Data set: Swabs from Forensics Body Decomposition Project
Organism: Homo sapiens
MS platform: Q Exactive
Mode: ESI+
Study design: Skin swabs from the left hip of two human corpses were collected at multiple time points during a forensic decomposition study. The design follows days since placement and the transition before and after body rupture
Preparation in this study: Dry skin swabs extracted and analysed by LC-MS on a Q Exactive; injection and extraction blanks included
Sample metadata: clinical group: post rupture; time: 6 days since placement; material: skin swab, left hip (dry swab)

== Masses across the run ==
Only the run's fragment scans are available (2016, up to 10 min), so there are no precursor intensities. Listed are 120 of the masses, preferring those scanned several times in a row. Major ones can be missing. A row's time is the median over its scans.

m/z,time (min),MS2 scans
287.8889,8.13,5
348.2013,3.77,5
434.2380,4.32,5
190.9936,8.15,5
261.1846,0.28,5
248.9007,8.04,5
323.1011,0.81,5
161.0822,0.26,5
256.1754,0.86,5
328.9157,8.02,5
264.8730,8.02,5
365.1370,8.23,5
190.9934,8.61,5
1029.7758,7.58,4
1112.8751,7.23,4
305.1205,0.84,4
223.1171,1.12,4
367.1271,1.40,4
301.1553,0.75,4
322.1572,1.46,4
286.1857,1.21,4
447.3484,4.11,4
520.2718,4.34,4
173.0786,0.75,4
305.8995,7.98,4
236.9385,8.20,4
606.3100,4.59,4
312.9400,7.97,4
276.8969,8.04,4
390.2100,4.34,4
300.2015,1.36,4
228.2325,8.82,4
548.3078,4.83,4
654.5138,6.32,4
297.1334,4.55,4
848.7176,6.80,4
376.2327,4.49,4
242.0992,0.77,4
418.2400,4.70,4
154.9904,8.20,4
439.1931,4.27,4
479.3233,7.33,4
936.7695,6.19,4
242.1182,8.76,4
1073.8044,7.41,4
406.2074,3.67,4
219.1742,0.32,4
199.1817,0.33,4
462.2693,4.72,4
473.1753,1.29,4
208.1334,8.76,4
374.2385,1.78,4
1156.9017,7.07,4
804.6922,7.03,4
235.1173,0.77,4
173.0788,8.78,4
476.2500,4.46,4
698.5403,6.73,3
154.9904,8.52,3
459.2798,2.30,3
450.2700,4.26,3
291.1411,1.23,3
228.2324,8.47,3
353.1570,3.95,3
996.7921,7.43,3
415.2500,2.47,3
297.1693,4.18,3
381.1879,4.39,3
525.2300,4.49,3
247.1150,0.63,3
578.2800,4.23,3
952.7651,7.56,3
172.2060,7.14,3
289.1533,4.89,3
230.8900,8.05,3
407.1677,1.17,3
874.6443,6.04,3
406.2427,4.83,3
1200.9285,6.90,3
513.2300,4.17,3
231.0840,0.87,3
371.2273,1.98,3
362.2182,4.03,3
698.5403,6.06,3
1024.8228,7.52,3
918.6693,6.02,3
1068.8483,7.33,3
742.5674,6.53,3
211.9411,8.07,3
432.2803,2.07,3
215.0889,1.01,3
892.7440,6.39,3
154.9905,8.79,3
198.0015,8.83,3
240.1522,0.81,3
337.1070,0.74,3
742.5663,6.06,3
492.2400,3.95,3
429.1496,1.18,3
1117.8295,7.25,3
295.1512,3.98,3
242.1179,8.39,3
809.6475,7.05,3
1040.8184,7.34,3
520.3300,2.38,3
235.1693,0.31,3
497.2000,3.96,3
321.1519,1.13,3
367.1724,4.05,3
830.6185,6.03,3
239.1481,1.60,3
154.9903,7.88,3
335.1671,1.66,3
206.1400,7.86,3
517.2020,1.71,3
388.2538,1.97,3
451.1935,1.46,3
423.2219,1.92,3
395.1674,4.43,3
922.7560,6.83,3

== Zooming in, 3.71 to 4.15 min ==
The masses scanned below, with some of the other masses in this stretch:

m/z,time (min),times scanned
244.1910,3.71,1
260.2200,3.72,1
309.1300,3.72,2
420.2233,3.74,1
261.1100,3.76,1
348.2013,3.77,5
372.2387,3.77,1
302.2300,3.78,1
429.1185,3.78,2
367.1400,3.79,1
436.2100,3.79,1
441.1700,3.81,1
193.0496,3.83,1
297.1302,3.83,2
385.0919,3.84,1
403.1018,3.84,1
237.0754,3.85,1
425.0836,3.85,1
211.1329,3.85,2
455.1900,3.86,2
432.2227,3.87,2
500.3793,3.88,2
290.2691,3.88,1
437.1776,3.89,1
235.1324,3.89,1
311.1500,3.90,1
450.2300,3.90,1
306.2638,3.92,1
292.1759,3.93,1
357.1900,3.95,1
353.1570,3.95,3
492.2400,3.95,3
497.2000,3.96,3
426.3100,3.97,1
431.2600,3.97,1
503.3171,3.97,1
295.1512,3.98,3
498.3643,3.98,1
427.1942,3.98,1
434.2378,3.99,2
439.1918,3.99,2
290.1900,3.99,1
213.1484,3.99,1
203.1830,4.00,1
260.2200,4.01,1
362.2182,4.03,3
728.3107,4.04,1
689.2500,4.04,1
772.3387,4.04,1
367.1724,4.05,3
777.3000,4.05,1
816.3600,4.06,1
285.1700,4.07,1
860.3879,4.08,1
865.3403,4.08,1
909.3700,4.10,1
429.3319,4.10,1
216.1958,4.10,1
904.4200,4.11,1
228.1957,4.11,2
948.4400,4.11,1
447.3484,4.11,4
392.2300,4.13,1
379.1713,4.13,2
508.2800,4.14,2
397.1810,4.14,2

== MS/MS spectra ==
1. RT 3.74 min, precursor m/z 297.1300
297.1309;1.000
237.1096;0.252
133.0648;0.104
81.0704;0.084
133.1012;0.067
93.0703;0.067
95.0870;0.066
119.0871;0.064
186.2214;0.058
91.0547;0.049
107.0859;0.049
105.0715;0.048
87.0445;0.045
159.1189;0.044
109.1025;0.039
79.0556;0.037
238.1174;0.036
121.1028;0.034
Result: Ion formula probably C13H22NaO6+. Another ion of the same compound would help confirm this.
Peaks:
- 297.1309 C13H22NaO6+ precursor
- 237.1096 C11H18NaO4+ loss of C2H4O2
- 133.0648 C9H9O+
- 119.0871 C9H11+
- 109.1025 C8H13+ loss of C5H9NaO6
- 107.0859 C8H11+ loss of C5H11NaO6
- 95.0870 C7H11+
- 93.0703 C7H9+
- 91.0547 C7H7+
- 87.0445 C4H7O2+
- 81.0704 C6H9+
- 79.0556 C6H7+

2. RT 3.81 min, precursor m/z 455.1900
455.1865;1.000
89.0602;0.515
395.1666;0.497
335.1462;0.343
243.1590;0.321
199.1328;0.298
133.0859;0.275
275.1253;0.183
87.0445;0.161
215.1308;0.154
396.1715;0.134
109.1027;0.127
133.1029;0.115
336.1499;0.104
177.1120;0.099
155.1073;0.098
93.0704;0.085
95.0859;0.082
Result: Ion formula probably C20H32NaO10+. Another ion of the same compound would help confirm this.
Peaks:
- 455.1865 C20H32NaO10+ precursor
- 395.1666 C18H28NaO8+ loss of C2H4O2
- 335.1462 C16H24NaO6+ loss of C4H8O4
- 275.1253 C14H20NaO4+ loss of C6H12O6
- 199.1328 C11H19O3+
- 155.1073 C9H15O2+
- 109.1027 C8H13+
- 95.0859 C7H11+
- 93.0704 C7H9+
- 89.0602 C4H9O2+
- 87.0445 C4H7O2+

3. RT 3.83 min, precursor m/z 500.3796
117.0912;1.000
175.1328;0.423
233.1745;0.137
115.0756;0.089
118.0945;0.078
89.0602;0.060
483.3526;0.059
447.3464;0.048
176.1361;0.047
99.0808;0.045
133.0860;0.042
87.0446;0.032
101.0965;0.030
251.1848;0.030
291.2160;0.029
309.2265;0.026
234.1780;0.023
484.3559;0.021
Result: Likely PPG (8), CC(O)COC(C)COC(C)COC(C)COC(C)COC(C)COC(C)COC(C)CO (C24H50O9, [M+NH4]+). Class: Organooxygen compounds.
Peaks:
- 483.3526 C24H51O9+ loss of NH3
- 233.1745 C12H25O4+
- 175.1328 C9H19O3+
- 117.0912 C6H13O2+
- 115.0756 C6H11O2+
- 99.0808 C6H11O+
- 89.0602 C4H9O2+ from *COC(C)CO
Candidates for C24H50O9 [M+NH4]+, with the chance of each:
- 0.76 PPG (8), CC(O)COC(C)COC(C)COC(C)COC(C)COC(C)COC(C)COC(C)CO
- 0.05 OCCCOCCCOCCCOCCCOCCCOCCCOCCCOCCCO
- 0.04 CC(O)COC(C)COC(C)COC(C)COCC(C)OCC(C)OCC(C)OCC(C)O
- 0.15 something else

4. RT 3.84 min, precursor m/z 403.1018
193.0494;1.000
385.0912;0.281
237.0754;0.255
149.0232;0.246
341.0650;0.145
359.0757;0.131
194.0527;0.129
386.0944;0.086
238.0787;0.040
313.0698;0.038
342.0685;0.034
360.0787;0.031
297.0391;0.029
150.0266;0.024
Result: [M+H]+ of C20H18O9; best candidate, uncertain: O=C(O)c1ccc(C(=O)OCCOC(=O)c2ccc(C(=O)OCCO)cc2)cc1. Class: Benzene and substituted derivatives.
Peaks:
- 385.0912 C20H17O8+ loss of H2O
- 359.0757 C18H15O8+ loss of C2H4O
- 341.0650 C18H13O7+ loss of C2H6O2
- 237.0754 C12H13O5+ loss of C8H6O4
- 193.0494 C10H9O4+
- 149.0232 C8H5O3+
Candidates for C20H18O9 [M+H]+, with the chance of each:
- 0.57 O=C(O)c1ccc(C(=O)OCCOC(=O)c2ccc(C(=O)OCCO)cc2)cc1
- 0.03 O=C(O)c1ccc(C(=O)OCCOCCOC(=O)c2ccc(C(=O)O)cc2)cc1
- 0.40 something else

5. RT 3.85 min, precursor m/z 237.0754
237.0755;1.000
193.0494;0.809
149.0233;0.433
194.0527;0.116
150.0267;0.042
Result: Ion C12H13O5+, likely [M+H]+ of C12H12O5; structure open.
Peaks:
- 237.0755 C12H13O5+ precursor
- 193.0494 C10H9O4+ loss of C2H4O
- 149.0233 C8H5O3+ loss of C4H8O2
Candidates, with the chance of each:
- 0.13 O=C1OCCOCCOC(=O)c2cccc1c2 as [M+H]+
- 0.12 O=C1OCCOCCOC(=O)c2ccc1cc2 as [M+H]+
- 0.08 O=C1OCCOCCOC(=O)c2ccccc21 as [M+H]+
- 0.06 Bis(2-Hydroxyethyl) terephthalate, O=C(OCCO)c1ccc(C(=O)OCCO)cc1 as [M+H-H2O]+
- 0.61 something else

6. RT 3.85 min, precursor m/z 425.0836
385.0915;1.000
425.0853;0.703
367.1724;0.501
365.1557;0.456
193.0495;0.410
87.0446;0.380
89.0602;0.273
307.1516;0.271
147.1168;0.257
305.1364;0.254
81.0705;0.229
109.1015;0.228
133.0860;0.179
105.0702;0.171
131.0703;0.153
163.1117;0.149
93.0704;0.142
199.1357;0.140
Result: Comes out with scan 4, and together they fit one molecule, C20H18O9, as [M+H]+ there and [M+Na]+ here. [M+Na]+ of C20H18O9; best candidate, uncertain: O=C(O)c1ccc(C(=O)OCCOC(=O)c2ccc(C(=O)OCCO)cc2)cc1. Class: Benzene and substituted derivatives. Another ion of the same compound would help confirm this.
Peaks:
- 425.0853 C20H18NaO9+ precursor
- 193.0495 C10H9O4+
- 131.0703 C6H11O3+
- 109.1015 C8H13+
- 105.0702 C8H9+
- 93.0704 C7H9+
- 89.0602 C4H9O2+
- 87.0446 C4H7O2+
- 81.0705 C6H9+

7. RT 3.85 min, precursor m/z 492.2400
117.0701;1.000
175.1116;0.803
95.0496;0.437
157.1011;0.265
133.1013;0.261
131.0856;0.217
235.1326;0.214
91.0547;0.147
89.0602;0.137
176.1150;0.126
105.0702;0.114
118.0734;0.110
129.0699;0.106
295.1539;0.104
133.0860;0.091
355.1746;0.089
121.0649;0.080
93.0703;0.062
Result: Ion C22H38NO11+, likely [M+NH4]+ of C22H34O11; structure open.
Peaks:
- 355.1746 C18H27O7+ loss of C4H11NO4
- 295.1539 C16H23O5+ loss of C6H15NO6
- 235.1326 C14H19O3+
- 175.1116 C12H15O+
- 157.1011 C12H13+
- 131.0856 C10H11+
- 129.0699 C10H9+
- 121.0649 C8H9O+
- 117.0701 C9H9+
- 105.0702 C8H9+
- 95.0496 C6H7O+
- 93.0703 C7H9+
- 91.0547 C7H7+
- 89.0602 C4H9O2+

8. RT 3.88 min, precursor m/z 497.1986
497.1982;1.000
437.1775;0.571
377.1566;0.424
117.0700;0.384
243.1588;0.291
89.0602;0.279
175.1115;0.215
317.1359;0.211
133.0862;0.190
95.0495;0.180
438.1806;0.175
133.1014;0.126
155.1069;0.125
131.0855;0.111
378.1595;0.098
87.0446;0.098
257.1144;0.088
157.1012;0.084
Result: Ion formula probably C22H34NaO11+.
Peaks:
- 497.1982 C22H34NaO11+ precursor
- 437.1775 C20H30NaO9+ loss of C2H4O2
- 377.1566 C18H26NaO7+ loss of C4H8O4
- 317.1359 C16H22NaO5+ loss of C6H12O6
- 257.1144 C14H18NaO3+
- 175.1115 C12H15O+
- 157.1012 C12H13+
- 155.1069 C9H15O2+
- 131.0855 C10H11+
- 117.0700 C9H9+
- 95.0495 C6H7O+
- 89.0602 C4H9O2+
- 87.0446 C4H7O2+

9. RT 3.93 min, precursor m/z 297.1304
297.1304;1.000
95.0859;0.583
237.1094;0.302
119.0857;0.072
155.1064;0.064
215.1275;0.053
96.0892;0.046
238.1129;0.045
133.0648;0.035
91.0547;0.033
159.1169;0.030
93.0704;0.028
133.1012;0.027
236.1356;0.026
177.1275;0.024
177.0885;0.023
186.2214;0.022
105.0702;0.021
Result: Ion C13H22NaO6+, likely [M+Na]+ of C13H22O6; structure open.
Peaks:
- 297.1304 C13H22NaO6+ precursor
- 237.1094 C11H18NaO4+ loss of C2H4O2
- 177.1275 C12H17O+
- 159.1169 C12H15+
- 155.1064 C9H15O2+ loss of C4H7NaO4
- 133.0648 C9H9O+
- 119.0857 C9H11+
- 95.0859 C7H11+
- 93.0704 C7H9+
- 91.0547 C7H7+
Candidates for C13H22O6 [M+Na]+, with the chance of each:
- 0.05 (3,5-diacetyloxy-2,4-dimethylpentyl) acetate, CC(=O)OCC(C)C(OC(C)=O)C(C)COC(C)=O
- 0.05 2,2-bis(acetyloxymethyl)pentyl acetate, CCCC(COC(C)=O)(COC(C)=O)COC(C)=O
- 0.04 4,7-diacetyloxyheptyl acetate, CC(=O)OCCCC(CCCOC(C)=O)OC(C)=O
- 0.86 something else

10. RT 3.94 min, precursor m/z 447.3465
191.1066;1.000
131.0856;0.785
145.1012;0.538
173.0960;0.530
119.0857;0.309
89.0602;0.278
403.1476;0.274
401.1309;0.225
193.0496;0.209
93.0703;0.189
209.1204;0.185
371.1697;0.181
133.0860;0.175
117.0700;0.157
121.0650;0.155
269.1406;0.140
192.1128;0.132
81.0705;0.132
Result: Ion formula probably C28H47O4+. A better scan would help confirm this.
Peaks:
- 193.0496 C10H9O4+
- 191.1066 C12H15O2+
- 173.0960 C12H13O+
- 145.1012 C11H13+
- 131.0856 C10H11+
- 121.0650 C8H9O+
- 119.0857 C9H11+
- 117.0700 C9H9+
- 93.0703 C7H9+
- 81.0705 C6H9+

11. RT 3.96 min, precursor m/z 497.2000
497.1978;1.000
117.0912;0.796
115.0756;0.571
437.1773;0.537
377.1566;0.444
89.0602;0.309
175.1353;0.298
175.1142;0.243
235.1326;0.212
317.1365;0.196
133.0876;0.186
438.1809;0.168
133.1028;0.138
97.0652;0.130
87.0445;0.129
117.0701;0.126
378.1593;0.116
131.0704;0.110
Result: Ion formula probably C22H34NaO11+. A better scan would help confirm this.
Peaks:
- 497.1978 C22H34NaO11+ precursor
- 437.1773 C20H30NaO9+ loss of C2H4O2
- 377.1566 C18H26NaO7+ loss of C4H8O4
- 317.1365 C16H22NaO5+ loss of C6H12O6
- 131.0704 C6H11O3+
- 117.0912 C6H13O2+
- 117.0701 C9H9+
- 115.0756 C6H11O2+
- 97.0652 C6H9O+
- 89.0602 C4H9O2+
- 87.0445 C4H7O2+

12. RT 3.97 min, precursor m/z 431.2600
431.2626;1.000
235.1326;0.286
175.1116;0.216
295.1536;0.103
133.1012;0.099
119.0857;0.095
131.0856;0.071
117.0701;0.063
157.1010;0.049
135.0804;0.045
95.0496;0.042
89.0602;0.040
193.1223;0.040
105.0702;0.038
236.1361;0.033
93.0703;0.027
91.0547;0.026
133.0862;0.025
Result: By mass alone: 131.0856 C10H11+, 119.0857 C9H11+, 117.0701 C9H9+, 105.0702 C8H9+, 93.0703 C7H9+, 91.0547 C7H7+, 89.0602 C4H9O2+.

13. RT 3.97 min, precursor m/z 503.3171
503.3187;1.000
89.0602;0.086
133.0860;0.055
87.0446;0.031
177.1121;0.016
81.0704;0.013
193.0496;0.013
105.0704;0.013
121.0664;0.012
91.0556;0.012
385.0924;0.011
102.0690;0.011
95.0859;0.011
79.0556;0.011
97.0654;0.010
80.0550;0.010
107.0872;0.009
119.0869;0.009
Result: By mass alone: 119.0869 C9H11+, 105.0704 C8H9+, 95.0859 C7H11+, 91.0556 C7H7+, 89.0602 C4H9O2+, 87.0446 C4H7O2+, 81.0704 C6H9+, 79.0556 C6H7+.

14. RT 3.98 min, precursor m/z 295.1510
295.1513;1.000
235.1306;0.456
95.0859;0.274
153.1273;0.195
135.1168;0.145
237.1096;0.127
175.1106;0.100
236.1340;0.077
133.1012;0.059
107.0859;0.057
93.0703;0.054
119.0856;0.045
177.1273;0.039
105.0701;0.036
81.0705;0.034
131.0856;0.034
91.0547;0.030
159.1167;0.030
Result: Ion C14H24NaO5+, likely [M+Na]+ of C14H24O5; structure open. A better scan would help confirm this.
Peaks:
- 295.1513 C14H24NaO5+ precursor
- 237.1096 C11H18NaO4+ loss of C3H6O
- 235.1306 C12H20NaO3+ loss of C2H4O2
- 177.1273 C12H17O+
- 175.1106 C10H16NaO+ loss of C4H8O4
- 159.1167 C12H15+
- 153.1273 C10H17O+ loss of C4H7NaO4
- 135.1168 C10H15+ loss of C4H9NaO5
- 131.0856 C10H11+
- 119.0856 C9H11+
- 107.0859 C8H11+ loss of C6H13NaO5
- 105.0701 C8H9+
- 95.0859 C7H11+
- 93.0703 C7H9+
- 91.0547 C7H7+
- 81.0705 C6H9+

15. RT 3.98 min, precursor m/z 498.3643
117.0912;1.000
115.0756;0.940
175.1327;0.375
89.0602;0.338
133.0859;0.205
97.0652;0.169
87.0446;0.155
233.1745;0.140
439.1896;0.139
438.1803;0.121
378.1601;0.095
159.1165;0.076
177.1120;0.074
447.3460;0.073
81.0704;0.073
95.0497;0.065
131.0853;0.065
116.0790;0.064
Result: Ion C24H52NO9+, likely [M+NH4]+ of C24H48O9; structure open. A better scan would help confirm this.
Peaks:
- 233.1745 C12H25O4+
- 175.1327 C9H19O3+
- 159.1165 C12H15+
- 131.0853 C10H11+
- 117.0912 C6H13O2+
- 115.0756 C6H11O2+
- 97.0652 C6H9O+
- 95.0497 C6H7O+
- 89.0602 C4H9O2+
- 87.0446 C4H7O2+
- 81.0704 C6H9+

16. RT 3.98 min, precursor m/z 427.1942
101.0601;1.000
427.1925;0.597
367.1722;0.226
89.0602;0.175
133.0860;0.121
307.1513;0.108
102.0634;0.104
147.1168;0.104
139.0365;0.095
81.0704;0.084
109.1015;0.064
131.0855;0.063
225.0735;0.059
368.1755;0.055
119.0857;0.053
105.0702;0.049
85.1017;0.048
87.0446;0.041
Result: Neutral losses: C2H4O2 to 367.1722. By mass alone: 147.1168 C11H15+, 131.0855 C10H11+, 119.0857 C9H11+, 109.1015 C8H13+, 89.0602 C4H9O2+, 81.0704 C6H9+. Candidate ion formulas, none certain: C16H31N2O11+, score 0.08.

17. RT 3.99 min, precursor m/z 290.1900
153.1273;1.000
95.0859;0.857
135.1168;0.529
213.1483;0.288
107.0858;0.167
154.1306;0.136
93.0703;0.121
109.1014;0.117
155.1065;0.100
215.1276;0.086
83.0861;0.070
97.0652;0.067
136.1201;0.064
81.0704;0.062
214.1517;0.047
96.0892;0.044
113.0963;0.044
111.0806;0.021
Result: By mass alone: 135.1168 C10H15+, 109.1014 C8H13+, 107.0858 C8H11+, 95.0859 C7H11+, 93.0703 C7H9+, 83.0861 C6H11+, 81.0704 C6H9+. Candidate ion formulas, none certain: C13H28N3O2S+, score 0.18.

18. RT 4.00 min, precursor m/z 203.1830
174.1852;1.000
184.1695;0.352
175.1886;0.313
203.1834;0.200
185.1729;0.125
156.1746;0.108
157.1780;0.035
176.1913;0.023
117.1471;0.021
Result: Ion C11H24NO2+, likely [M+H]+ of C11H23NO2; structure open. The selected precursor is its M+1 isotope peak.

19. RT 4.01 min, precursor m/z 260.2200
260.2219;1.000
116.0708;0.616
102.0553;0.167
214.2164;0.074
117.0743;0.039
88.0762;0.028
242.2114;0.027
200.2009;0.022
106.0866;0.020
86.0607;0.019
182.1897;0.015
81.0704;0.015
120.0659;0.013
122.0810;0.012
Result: Likely CCCCCCCCCCNC(C(=O)O)C(C)O or a close isomer (C14H29NO3, [M+H]+).
Peaks:
- 260.2219 C14H30NO3+ precursor
- 242.2114 C14H28NO2+ loss of H2O
- 214.2164 C13H28NO+ loss of CH2O2
- 116.0708 C5H10NO2+ loss of C9H20O
- 102.0553 C4H8NO2+ loss of C10H22O
- 88.0762 C4H10NO+ loss of C10H20O2

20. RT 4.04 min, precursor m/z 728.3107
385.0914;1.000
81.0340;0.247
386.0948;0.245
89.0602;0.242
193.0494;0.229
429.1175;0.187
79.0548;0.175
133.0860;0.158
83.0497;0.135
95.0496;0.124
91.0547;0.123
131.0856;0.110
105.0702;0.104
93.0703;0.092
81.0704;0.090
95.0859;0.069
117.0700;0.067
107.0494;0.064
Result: Ion C34H50NO16+, likely [M+NH4]+ of C34H46O16; structure open.
Peaks:
- 385.0914 C20H17O8+
- 193.0494 C10H9O4+
- 131.0856 C10H11+
- 117.0700 C9H9+
- 107.0494 C7H7O+
- 105.0702 C8H9+
- 95.0859 C7H11+
- 95.0496 C6H7O+
- 93.0703 C7H9+
- 91.0547 C7H7+
- 89.0602 C4H9O2+
- 83.0497 C5H7O+
- 81.0704 C6H9+
- 81.0340 C5H5O+
- 79.0548 C6H7+
Candidates for C34H46O16 [M+NH4]+, with the chance of each:
- 0.10 O=C(OCCOCCOCCOCCO)c1ccc(C(=O)OCCOC(=O)c2ccc(C(=O)OCCOCCOCCOCCO)cc2)cc1 (in silico)
- 0.03 O=C(OCCOCCOCCOCCO)c1cccc(C(=O)OCCOC(=O)c2cccc(C(=O)OCCOCCOCCOCCO)c2)c1 (in silico)
- 0.87 something else

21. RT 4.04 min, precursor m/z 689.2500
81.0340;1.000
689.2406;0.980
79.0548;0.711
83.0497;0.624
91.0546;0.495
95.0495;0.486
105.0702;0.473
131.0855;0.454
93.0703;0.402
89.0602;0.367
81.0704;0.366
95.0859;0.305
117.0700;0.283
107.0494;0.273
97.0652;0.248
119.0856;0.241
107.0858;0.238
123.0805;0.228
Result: Candidate ion formulas, none certain: C27H45O20+, score 0.51. Top candidate: [M+H]+ of C27H44O20. Under C27H45O20+: assigned ions: 131.0855 C10H11+, 123.0805 C8H11O+, 119.0856 C9H11+, 117.0700 C9H9+, 107.0858 C8H11+, 107.0494 C7H7O+, 105.0702 C8H9+, 97.0652 C6H9O+, 95.0859 C7H11+, 95.0495 C6H7O+, 93.0703 C7H9+, 91.0546 C7H7+, 89.0602 C4H9O2+, 83.0497 C5H7O+, 81.0704 C6H9+, 81.0340 C5H5O+, 79.0548 C6H7+.

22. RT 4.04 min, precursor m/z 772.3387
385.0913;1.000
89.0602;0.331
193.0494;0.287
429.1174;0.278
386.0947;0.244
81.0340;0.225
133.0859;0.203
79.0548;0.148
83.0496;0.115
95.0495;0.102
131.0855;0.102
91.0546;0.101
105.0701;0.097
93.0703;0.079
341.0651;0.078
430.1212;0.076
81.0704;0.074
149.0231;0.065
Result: Ion formula probably C36H54NO17+.
Peaks:
- 385.0913 C20H17O8+
- 341.0651 C18H13O7+
- 193.0494 C10H9O4+
- 149.0231 C8H5O3+
- 131.0855 C10H11+
- 105.0701 C8H9+
- 95.0495 C6H7O+
- 93.0703 C7H9+
- 91.0546 C7H7+
- 89.0602 C4H9O2+
- 83.0496 C5H7O+
- 81.0704 C6H9+
- 81.0340 C5H5O+
- 79.0548 C6H7+
Candidates for C36H50O17 [M+NH4]+, with the chance of each:
- 0.10 O=C(OCCOCCOCCOCCO)c1ccc(C(=O)OCCOCCOC(=O)c2ccc(C(=O)OCCOCCOCCOCCO)cc2)cc1 (in silico)
- 0.90 something else

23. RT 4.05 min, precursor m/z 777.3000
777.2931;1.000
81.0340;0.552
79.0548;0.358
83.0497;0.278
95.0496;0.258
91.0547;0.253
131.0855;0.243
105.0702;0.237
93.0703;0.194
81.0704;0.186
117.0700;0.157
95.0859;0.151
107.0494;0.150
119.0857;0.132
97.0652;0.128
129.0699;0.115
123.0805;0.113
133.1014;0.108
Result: By mass alone: 131.0855 C10H11+, 129.0699 C10H9+, 119.0857 C9H11+, 117.0700 C9H9+, 105.0702 C8H9+, 95.0859 C7H11+, 93.0703 C7H9+, 91.0547 C7H7+, 81.0704 C6H9+, 79.0548 C6H7+.

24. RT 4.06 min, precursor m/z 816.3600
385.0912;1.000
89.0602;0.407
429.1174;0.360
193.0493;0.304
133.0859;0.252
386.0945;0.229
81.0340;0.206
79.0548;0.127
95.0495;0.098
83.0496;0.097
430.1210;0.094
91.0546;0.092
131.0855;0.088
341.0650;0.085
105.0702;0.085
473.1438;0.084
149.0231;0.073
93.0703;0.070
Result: Ion C38H58NO18+, likely [M+NH4]+ of C38H54O18; structure open.
Peaks:
- 429.1174 C22H21O9+
- 385.0912 C20H17O8+
- 341.0650 C18H13O7+
- 193.0493 C10H9O4+
- 149.0231 C8H5O3+
- 131.0855 C10H11+
- 105.0702 C8H9+
- 95.0495 C6H7O+
- 93.0703 C7H9+
- 91.0546 C7H7+
- 89.0602 C4H9O2+
- 83.0496 C5H7O+
- 81.0340 C5H5O+
- 79.0548 C6H7+

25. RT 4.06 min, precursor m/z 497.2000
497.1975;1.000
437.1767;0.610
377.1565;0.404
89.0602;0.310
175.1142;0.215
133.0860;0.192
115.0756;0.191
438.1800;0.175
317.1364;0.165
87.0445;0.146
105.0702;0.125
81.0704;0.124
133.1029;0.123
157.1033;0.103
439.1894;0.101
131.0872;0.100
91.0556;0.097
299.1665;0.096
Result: Ion formula probably C22H34NaO11+.
Peaks:
- 497.1975 C22H34NaO11+ precursor
- 437.1767 C20H30NaO9+ loss of C2H4O2
- 377.1565 C18H26NaO7+ loss of C4H8O4
- 317.1364 C16H22NaO5+ loss of C6H12O6
- 299.1665 C19H23O3+
- 115.0756 C6H11O2+
- 105.0702 C8H9+
- 91.0556 C7H7+
- 89.0602 C4H9O2+
- 87.0445 C4H7O2+
- 81.0704 C6H9+

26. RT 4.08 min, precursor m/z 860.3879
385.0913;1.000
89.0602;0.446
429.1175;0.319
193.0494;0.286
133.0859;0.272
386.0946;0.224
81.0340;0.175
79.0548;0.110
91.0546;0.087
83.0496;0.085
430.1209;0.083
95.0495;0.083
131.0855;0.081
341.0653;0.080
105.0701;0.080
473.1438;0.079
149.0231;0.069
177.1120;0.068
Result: Ion C40H62NO19+, likely [M+NH4]+ of C40H58O19; structure open. A better scan would help confirm this.
Peaks:
- 473.1438 C24H25O10+
- 429.1175 C22H21O9+
- 385.0913 C20H17O8+
- 341.0653 C18H13O7+
- 193.0494 C10H9O4+
- 149.0231 C8H5O3+
- 131.0855 C10H11+
- 105.0701 C8H9+
- 95.0495 C6H7O+
- 91.0546 C7H7+
- 89.0602 C4H9O2+
- 83.0496 C5H7O+
- 81.0340 C5H5O+
- 79.0548 C6H7+

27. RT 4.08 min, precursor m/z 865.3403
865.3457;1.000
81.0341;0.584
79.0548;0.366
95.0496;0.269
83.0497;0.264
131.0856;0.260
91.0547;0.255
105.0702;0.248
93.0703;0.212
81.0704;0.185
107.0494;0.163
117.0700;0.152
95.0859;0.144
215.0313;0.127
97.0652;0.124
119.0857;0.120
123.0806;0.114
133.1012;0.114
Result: Appears at about the same time as scan 26, and the two masses fit one molecule, C40H58O19, as [M+NH4]+ there and [M+Na]+ here. That would make the ion C40H58NaO19+.
Peaks:
- 865.3457 C40H58NaO19+ precursor
- 215.0313 C10H8NaO4+
- 131.0856 C10H11+
- 123.0806 C8H11O+
- 119.0857 C9H11+
- 117.0700 C9H9+
- 107.0494 C7H7O+
- 105.0702 C8H9+
- 97.0652 C6H9O+
- 95.0859 C7H11+
- 95.0496 C6H7O+
- 93.0703 C7H9+
- 91.0547 C7H7+
- 83.0497 C5H7O+
- 81.0704 C6H9+
- 81.0341 C5H5O+
- 79.0548 C6H7+

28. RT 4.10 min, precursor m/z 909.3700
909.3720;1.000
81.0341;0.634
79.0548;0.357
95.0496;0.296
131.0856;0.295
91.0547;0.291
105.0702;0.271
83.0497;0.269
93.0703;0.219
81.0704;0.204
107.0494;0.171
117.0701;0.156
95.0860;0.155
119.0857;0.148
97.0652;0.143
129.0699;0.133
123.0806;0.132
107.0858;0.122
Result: By mass alone: 131.0856 C10H11+, 129.0699 C10H9+, 119.0857 C9H11+, 117.0701 C9H9+, 107.0858 C8H11+, 105.0702 C8H9+, 95.0860 C7H11+, 93.0703 C7H9+, 91.0547 C7H7+, 81.0704 C6H9+, 79.0548 C6H7+.

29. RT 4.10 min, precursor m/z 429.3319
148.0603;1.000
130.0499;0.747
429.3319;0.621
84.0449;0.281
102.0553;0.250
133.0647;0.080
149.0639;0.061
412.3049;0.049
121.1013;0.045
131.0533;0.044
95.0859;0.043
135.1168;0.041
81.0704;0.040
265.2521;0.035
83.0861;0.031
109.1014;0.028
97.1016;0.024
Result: Tentatively the lipid FA 18:1 amide of glutamic acid (C23H41NO5, [M+NH4]+).
Peaks:
- 429.3319 C23H45N2O5+ precursor
- 412.3049 C23H42NO5+ loss of NH3
- 148.0603 C5H10NO4+
- 135.1168 C10H15+
- 133.0647 C9H9O+
- 130.0499 C5H8NO3+
- 121.1013 C9H13+
- 102.0553 C4H8NO2+
- 95.0859 C7H11+
- 84.0449 C4H6NO+

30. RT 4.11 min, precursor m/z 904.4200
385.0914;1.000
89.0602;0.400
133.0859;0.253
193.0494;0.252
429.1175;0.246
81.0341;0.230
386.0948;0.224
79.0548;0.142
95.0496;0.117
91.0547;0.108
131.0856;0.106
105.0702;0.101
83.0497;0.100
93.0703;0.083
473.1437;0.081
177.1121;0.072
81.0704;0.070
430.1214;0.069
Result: Ion formula probably C42H66NO20+.
Peaks:
- 473.1437 C24H25O10+
- 429.1175 C22H21O9+
- 385.0914 C20H17O8+
- 193.0494 C10H9O4+
- 131.0856 C10H11+
- 105.0702 C8H9+
- 95.0496 C6H7O+
- 93.0703 C7H9+
- 91.0547 C7H7+
- 89.0602 C4H9O2+
- 83.0497 C5H7O+
- 81.0704 C6H9+
- 81.0341 C5H5O+
- 79.0548 C6H7+

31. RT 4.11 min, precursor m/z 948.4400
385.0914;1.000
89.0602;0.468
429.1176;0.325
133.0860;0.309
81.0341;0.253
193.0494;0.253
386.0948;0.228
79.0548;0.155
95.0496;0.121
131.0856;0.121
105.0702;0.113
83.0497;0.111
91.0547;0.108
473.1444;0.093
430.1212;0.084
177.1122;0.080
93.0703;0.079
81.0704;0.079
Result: By mass alone: 131.0856 C10H11+, 105.0702 C8H9+, 93.0703 C7H9+, 91.0547 C7H7+, 89.0602 C4H9O2+, 81.0704 C6H9+, 79.0548 C6H7+.

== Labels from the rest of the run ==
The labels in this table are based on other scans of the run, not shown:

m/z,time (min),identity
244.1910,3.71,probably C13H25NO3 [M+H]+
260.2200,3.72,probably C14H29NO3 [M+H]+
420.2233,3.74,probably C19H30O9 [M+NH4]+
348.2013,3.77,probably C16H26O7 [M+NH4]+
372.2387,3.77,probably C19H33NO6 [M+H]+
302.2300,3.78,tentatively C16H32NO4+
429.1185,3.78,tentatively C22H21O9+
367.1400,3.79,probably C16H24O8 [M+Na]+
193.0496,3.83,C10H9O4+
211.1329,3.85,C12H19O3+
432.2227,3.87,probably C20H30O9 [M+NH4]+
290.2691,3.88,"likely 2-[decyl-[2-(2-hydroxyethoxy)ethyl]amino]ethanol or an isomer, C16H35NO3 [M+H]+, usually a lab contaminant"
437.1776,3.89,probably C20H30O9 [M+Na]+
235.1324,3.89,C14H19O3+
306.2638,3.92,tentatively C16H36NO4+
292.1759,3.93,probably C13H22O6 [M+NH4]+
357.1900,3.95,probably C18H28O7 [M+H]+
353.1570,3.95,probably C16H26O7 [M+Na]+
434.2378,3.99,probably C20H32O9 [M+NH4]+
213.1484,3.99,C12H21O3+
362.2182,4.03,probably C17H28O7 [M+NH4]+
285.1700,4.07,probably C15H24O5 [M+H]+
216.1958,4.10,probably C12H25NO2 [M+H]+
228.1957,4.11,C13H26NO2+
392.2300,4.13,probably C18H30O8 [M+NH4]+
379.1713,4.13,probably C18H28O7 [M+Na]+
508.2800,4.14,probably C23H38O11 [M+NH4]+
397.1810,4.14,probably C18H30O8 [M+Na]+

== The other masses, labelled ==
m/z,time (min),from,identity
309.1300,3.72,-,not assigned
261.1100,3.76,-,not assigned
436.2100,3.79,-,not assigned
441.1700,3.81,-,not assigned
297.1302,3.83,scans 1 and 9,probably C13H22O6 [M+Na]+
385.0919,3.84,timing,"probably [M+H-H2O]+ of the molecule that gives 403.1018 (C20H18O9), usually a lab contaminant"
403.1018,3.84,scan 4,"tentatively O=C(O)c1ccc(C(=O)OCCOC(=O)c2ccc(C(=O)OCCO)cc2)cc1, C20H18O9 [M+H]+, usually a lab contaminant"
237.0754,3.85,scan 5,probably C12H12O5 [M+H]+
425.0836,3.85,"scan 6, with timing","probably [M+Na]+ of the molecule that gives 403.1018 (C20H18O9), usually a lab contaminant"
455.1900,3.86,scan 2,tentatively C20H32NaO10+
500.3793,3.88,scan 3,"likely PPG (8), C24H50O9 [M+NH4]+, usually a lab contaminant"
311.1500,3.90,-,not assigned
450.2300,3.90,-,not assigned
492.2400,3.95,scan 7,probably C22H34O11 [M+NH4]+
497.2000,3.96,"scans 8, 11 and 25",tentatively C22H34NaO11+
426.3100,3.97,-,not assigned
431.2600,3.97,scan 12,not assigned
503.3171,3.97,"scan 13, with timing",probably [M+Na]+ of the molecule that gives 498.3643 (C24H48O9)
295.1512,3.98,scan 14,probably C14H24O5 [M+Na]+
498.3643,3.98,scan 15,probably C24H48O9 [M+NH4]+
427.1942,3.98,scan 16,not assigned
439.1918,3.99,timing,probably [M+Na]+ of the molecule that gives 434.2378 (C20H32O9)
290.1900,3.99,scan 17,not assigned
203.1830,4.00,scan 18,perhaps an isotope peak of C11H24NO2+
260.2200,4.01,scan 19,"likely CCCCCCCCCCNC(C(=O)O)C(C)O or an isomer, C14H29NO3 [M+H]+"
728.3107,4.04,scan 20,"probably C34H46O16 [M+NH4]+, in a PEG-type series, so probably a contaminant"
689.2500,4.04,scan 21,not assigned
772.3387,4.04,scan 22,"tentatively C36H54NO17+, in a PEG-type series, so probably a contaminant"
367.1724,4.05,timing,probably [M+Na]+ of the molecule that gives 362.2182 (C17H28O7)
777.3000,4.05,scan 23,not assigned
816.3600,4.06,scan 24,"probably C38H54O18 [M+NH4]+, in a PEG-type series, so probably a contaminant"
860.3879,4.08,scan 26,"probably C40H58O19 [M+NH4]+, in a PEG-type series, so probably a contaminant"
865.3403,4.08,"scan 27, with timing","probably [M+Na]+ of the molecule that gives 860.3879 (C40H58O19), in a PEG-type series, so probably a contaminant"
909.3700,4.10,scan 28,not assigned
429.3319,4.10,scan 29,"tentatively FA 18:1 amide of glutamic acid, C23H41NO5 [M+NH4]+"
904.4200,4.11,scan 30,"tentatively C42H66NO20+, in a PEG-type series, so probably a contaminant"
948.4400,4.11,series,"likely a PEG-type polymer or detergent, one of a series with steps of C2H4O"
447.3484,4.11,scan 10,tentatively C28H47O4+

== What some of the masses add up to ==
- At 3.84 min, 3 masses probably come from one molecule, tentatively O=C(O)c1ccc(C(=O)OCCOC(=O)c2ccc(C(=O)OCCO)cc2)cc1 (C20H18O9), usually a lab contaminant: 403.1018 [M+H]+, 425.0836 [M+Na]+ and 385.0919 [M+H-H2O]+.
- At 3.98 min, 2 masses probably come from one molecule, C24H48O9: 498.3643 [M+NH4]+ and 503.3171 [M+Na]+.
- At 3.99 min, 2 masses probably come from one molecule, C20H32O9: 434.2378 [M+NH4]+ and 439.1918 [M+Na]+.
- At 4.03 min, 2 masses probably come from one molecule, C17H28O7: 362.2182 [M+NH4]+ and 367.1724 [M+Na]+.
- At 4.08 min, 2 masses probably come from one molecule, C40H58O19, in a PEG-type series, so probably a contaminant: 860.3879 [M+NH4]+ and 865.3403 [M+Na]+.